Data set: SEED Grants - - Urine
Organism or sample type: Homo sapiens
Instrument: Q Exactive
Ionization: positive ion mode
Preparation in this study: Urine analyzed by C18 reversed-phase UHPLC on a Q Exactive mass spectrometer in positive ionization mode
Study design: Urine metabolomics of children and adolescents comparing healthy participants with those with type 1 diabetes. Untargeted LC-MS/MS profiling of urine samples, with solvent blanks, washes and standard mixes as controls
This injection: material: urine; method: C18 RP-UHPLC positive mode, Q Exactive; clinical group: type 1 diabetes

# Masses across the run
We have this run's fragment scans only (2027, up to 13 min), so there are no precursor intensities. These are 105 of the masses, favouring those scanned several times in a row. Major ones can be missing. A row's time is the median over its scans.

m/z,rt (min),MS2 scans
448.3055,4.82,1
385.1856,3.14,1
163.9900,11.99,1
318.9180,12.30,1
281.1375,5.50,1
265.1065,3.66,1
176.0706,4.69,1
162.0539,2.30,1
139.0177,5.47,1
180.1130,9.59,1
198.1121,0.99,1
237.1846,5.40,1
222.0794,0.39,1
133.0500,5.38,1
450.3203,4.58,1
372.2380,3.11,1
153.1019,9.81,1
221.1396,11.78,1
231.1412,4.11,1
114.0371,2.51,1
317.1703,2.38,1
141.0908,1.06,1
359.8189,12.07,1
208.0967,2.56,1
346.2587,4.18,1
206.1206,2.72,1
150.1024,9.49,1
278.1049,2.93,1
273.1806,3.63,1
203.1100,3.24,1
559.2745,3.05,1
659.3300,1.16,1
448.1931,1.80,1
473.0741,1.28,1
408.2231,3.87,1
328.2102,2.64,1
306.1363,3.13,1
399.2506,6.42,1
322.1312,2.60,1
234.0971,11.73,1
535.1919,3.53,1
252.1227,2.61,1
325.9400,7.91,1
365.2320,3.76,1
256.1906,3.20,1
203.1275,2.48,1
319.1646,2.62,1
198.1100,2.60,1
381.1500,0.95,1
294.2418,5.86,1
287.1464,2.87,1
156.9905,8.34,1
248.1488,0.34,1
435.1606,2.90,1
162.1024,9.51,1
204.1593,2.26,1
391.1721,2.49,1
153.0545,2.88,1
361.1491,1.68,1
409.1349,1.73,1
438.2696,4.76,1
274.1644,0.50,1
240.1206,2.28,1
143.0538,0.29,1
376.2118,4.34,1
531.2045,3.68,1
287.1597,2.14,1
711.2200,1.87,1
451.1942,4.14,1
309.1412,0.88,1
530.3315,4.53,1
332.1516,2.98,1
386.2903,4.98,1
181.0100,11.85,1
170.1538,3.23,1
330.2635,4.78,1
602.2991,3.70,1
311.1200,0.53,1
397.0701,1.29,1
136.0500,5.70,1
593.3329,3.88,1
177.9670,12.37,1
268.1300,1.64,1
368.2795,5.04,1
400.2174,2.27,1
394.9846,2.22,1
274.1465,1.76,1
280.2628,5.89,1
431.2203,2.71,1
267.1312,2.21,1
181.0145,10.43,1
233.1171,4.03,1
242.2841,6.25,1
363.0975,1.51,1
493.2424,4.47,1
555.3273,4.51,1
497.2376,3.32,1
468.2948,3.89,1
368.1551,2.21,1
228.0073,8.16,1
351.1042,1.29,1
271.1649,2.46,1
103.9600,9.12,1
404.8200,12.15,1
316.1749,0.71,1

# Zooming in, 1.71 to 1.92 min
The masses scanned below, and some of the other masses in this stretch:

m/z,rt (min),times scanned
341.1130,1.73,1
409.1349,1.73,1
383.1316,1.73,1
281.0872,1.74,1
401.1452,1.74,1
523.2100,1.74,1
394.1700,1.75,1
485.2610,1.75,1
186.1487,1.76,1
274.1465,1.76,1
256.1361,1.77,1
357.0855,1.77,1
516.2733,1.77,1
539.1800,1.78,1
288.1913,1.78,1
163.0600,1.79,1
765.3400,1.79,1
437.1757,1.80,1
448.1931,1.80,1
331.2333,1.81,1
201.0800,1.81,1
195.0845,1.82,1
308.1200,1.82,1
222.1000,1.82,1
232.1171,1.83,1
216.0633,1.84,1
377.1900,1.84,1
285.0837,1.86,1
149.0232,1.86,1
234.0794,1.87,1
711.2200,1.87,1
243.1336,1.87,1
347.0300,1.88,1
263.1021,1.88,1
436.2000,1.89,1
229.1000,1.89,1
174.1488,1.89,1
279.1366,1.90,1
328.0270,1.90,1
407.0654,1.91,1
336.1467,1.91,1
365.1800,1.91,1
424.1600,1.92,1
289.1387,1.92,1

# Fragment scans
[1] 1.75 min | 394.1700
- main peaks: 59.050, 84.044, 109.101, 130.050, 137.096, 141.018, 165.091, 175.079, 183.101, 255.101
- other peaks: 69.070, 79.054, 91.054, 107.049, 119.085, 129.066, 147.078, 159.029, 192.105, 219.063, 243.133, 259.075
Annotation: Fragments: 165.091 C10H13O2+, 59.050 C3H7O+. The ion is C16H28NO10+. (p = 1.00)

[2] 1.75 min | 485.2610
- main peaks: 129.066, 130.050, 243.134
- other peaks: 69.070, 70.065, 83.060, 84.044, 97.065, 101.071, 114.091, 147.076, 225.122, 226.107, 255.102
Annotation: Assigned ions: 243.134 C11H19N2O4+, 130.050 C5H8NO3+. Ion formula probably C22H37N4O8+. (p = 0.83)

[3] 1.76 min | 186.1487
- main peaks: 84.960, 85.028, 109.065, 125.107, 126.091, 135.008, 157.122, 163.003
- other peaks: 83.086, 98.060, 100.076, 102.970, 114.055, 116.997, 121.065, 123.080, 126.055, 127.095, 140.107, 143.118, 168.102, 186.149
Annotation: Mass differences fit C2H6O to 140.107. Fragment formulas: 126.091 C7H12NO+, 109.065 C7H9O+. Likely formula C10H19NO2 ([M+H]+, ion C10H20NO2+). (p = 0.76)

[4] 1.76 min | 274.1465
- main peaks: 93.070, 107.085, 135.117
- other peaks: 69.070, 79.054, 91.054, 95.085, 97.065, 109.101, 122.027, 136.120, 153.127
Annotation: Fragments: 153.127 C10H17O+, 135.117 C10H15+, 109.101 C8H13+, 107.085 C8H11+, 95.085 C7H11+, 93.070 C7H9+. The ion is C13H24NO3S+. (p = 0.99)

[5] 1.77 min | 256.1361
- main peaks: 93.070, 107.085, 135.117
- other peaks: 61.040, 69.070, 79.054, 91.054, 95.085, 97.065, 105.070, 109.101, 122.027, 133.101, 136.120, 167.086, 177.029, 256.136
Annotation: Peaks explained: 135.117 C10H15+, 122.027 C3H8NO2S+, 107.085 C8H11+, 95.085 C7H11+, 93.070 C7H9+, 79.054 C6H7+. Ion formula probably C13H22NO2S+. (p = 0.78)

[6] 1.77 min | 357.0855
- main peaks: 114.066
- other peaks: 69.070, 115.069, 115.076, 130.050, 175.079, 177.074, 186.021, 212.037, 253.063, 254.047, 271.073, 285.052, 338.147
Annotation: By mass alone: 114.066 C4H8N3O+, 69.070 C5H9+.

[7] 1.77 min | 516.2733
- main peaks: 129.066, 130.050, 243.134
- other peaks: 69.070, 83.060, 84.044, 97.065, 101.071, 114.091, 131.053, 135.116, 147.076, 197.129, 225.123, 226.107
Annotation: Ranked ion formulas (unconfirmed): C24H42N3O7S+ 0.52. The first would be C24H41N3O7S as [M+H]+. Assuming C24H42N3O7S+: fragment formulas: 243.134 C11H19N2O4+, 130.050 C5H8NO3+.

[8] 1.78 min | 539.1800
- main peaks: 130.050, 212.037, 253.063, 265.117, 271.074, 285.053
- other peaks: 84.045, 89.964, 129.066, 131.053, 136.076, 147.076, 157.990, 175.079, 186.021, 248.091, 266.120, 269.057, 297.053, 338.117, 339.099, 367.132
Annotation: By mass alone: 147.076 C5H11N2O3+, 136.076 C8H10NO+, 130.050 C5H8NO3+, 129.066 C5H9N2O2+, 84.045 C4H6NO+.

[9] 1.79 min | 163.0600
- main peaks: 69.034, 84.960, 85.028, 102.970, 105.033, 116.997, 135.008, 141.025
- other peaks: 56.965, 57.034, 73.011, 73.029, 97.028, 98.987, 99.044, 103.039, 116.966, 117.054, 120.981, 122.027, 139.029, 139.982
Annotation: Mass differences fit CH2O2 to 117.054, C2H4O2 to 103.039, CH2O2 + H2O to 99.044. Assigned ions: 117.054 C5H9O3+, 103.039 C4H7O3+, 99.044 C5H7O2+, 97.028 C5H5O2+, 85.028 C4H5O2+, 69.034 C4H5O+. The ion is C6H11O5+. Some main peaks are unassigned, so the spectrum may be mixed.

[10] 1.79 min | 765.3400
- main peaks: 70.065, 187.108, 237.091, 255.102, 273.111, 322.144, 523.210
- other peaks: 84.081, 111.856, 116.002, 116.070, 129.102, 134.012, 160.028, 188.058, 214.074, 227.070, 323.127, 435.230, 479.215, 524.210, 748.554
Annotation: By mass alone: 129.102 C6H13N2O+, 84.081 C5H10N+, 70.065 C4H8N+. Possible markers: 70.065 (proline immonium).

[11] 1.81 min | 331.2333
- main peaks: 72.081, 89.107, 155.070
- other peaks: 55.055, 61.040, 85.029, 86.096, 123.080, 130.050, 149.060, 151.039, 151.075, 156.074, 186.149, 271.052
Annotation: Ion formula probably C15H31N4O4+. The call may need more than this one scan. (p = 0.69)

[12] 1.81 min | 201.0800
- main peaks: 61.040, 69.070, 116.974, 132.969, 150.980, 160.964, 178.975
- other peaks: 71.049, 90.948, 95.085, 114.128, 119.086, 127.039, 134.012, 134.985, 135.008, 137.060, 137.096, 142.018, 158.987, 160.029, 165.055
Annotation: By mass alone: 137.096 C9H13O+, 119.086 C9H11+, 95.085 C7H11+, 71.049 C4H7O+, 69.070 C5H9+.

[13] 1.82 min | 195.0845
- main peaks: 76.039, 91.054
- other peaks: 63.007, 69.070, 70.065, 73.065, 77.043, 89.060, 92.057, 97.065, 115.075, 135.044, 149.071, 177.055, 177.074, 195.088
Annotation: Mass differences fit H2O to 177.074. Assigned ions: 76.039 C2H6NO2+, 69.070 C5H9+. Likely formula C8H10N4O2 ([M+H]+, ion C8H11N4O2+). (p = 0.80)

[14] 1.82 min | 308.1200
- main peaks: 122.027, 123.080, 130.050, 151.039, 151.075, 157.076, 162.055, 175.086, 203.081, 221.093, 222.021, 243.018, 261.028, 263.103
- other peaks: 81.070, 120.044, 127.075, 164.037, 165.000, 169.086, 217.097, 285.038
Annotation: By mass alone: 157.076 C10H9N2+, 130.050 C5H8NO3+, 127.075 C7H11O2+, 81.070 C6H9+.

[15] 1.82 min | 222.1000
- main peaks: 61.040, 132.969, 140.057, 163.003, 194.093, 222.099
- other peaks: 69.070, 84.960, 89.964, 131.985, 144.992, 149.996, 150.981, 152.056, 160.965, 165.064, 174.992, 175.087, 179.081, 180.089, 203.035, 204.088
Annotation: Mass differences fit C2H2O to 180.089. By mass alone: 69.070 C5H9+.

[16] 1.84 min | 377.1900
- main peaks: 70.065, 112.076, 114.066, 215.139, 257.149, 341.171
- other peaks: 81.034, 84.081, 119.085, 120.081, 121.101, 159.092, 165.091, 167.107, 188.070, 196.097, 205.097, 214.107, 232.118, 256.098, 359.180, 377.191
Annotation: By mass alone: 159.092 C10H11N2+, 114.066 C4H8N3O+, 112.076 C6H10NO+, 84.081 C5H10N+, 70.065 C4H8N+. Possible markers: 70.065 (proline immonium). Ranked ion formulas (unconfirmed): C16H29N2O8+ 0.40.

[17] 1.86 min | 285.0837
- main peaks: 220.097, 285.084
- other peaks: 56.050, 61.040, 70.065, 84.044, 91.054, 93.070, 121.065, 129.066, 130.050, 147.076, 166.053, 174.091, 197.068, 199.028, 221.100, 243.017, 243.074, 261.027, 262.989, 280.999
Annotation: Likely formula C13H14N2O4 ([M+Na]+, ion C13H14N2NaO4+). (p = 0.91) Class: Indoles and derivatives. Another ion of the same compound would help confirm this.

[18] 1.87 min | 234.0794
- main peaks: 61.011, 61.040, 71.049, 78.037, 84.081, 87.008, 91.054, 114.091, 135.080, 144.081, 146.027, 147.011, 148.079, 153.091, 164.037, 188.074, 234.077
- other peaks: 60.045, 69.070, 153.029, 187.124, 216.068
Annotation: Assigned product ions: 164.037 C5H10NO3S+, 148.079 C6H14NOS+, 146.027 C5H8NO2S+, 84.081 C5H10N+, 78.037 C2H8NS+, 71.049 C4H7O+. The ion is C9H16NO4S+. (p = 0.99) Class: Fatty Acyls.

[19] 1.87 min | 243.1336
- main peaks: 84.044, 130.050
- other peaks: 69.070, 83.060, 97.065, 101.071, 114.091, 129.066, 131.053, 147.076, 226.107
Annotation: Assigned product ions: 130.050 C5H8NO3+, 84.044 C4H6NO+. Likely formula C11H18N2O4 ([M+H]+, ion C11H19N2O4+). (p = 0.74) Class: Carboxylic acids and derivatives.

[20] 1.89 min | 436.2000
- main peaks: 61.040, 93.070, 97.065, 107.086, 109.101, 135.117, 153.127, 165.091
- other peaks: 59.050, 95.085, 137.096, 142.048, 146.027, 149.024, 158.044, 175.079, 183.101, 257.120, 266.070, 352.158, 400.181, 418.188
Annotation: Mass differences fit H2O to 418.188. By mass alone: 153.127 C10H17O+, 135.117 C10H15+, 107.086 C8H11+, 97.065 C6H9O+, 93.070 C7H9+.

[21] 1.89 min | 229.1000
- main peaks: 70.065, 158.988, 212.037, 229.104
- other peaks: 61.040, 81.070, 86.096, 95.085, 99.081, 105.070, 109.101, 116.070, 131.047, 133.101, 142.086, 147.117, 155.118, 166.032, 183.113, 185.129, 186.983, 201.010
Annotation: Likely formula C10H16N2O2S ([M+H]+, ion C10H17N2O2S+). A better scan would help confirm this. (p = 0.76).
Possible structures for C10H16N2O2S [M+H]+ (probability):
- cyclo(methionylpropyl), CSCCC1NC(=O)C2CCCN2C1=O (0.25)
- not listed (0.75)

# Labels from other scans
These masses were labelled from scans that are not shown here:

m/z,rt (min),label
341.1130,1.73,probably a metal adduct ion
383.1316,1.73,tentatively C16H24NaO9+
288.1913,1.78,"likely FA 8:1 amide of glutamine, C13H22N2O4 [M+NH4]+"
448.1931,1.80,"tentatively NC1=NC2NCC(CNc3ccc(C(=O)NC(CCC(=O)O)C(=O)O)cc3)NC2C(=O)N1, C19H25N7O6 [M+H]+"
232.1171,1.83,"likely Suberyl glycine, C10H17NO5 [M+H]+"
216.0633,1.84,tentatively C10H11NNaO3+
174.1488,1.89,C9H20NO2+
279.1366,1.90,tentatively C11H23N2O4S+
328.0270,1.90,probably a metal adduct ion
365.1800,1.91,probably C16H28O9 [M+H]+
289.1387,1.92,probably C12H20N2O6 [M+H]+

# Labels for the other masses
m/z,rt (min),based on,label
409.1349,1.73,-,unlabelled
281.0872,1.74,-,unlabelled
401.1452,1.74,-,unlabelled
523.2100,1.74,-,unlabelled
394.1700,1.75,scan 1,C16H28NO10+
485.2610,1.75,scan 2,tentatively C22H37N4O8+
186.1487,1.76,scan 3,probably C10H19NO2 [M+H]+
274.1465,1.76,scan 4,C13H24NO3S+
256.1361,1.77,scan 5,tentatively C13H22NO2S+
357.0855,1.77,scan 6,unlabelled
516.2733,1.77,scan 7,unlabelled
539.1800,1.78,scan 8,unlabelled
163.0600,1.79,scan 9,probably C6H11O5+ (the spectrum may be mixed)
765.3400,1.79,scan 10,unlabelled
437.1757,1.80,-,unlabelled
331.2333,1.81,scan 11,tentatively C15H31N4O4+
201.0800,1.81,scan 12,unlabelled
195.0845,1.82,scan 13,probably C8H10N4O2 [M+H]+
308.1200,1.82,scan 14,unlabelled
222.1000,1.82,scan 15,unlabelled
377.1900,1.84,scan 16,unlabelled
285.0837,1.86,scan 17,probably C13H14N2O4 [M+Na]+
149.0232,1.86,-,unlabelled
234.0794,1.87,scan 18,C9H16NO4S+
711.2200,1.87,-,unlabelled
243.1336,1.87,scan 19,probably C11H18N2O4 [M+H]+
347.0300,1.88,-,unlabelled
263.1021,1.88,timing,probably [M+H]+ of the molecule that gives 285.0837 (C13H14N2O4)
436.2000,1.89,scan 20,unlabelled
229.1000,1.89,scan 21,probably C10H16N2O2S [M+H]+
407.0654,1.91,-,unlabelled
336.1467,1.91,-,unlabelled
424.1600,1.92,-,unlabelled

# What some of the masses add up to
- At 1.86 min, 2 masses probably come from one molecule, C13H14N2O4: 285.0837 [M+Na]+ and 263.1021 [M+H]+.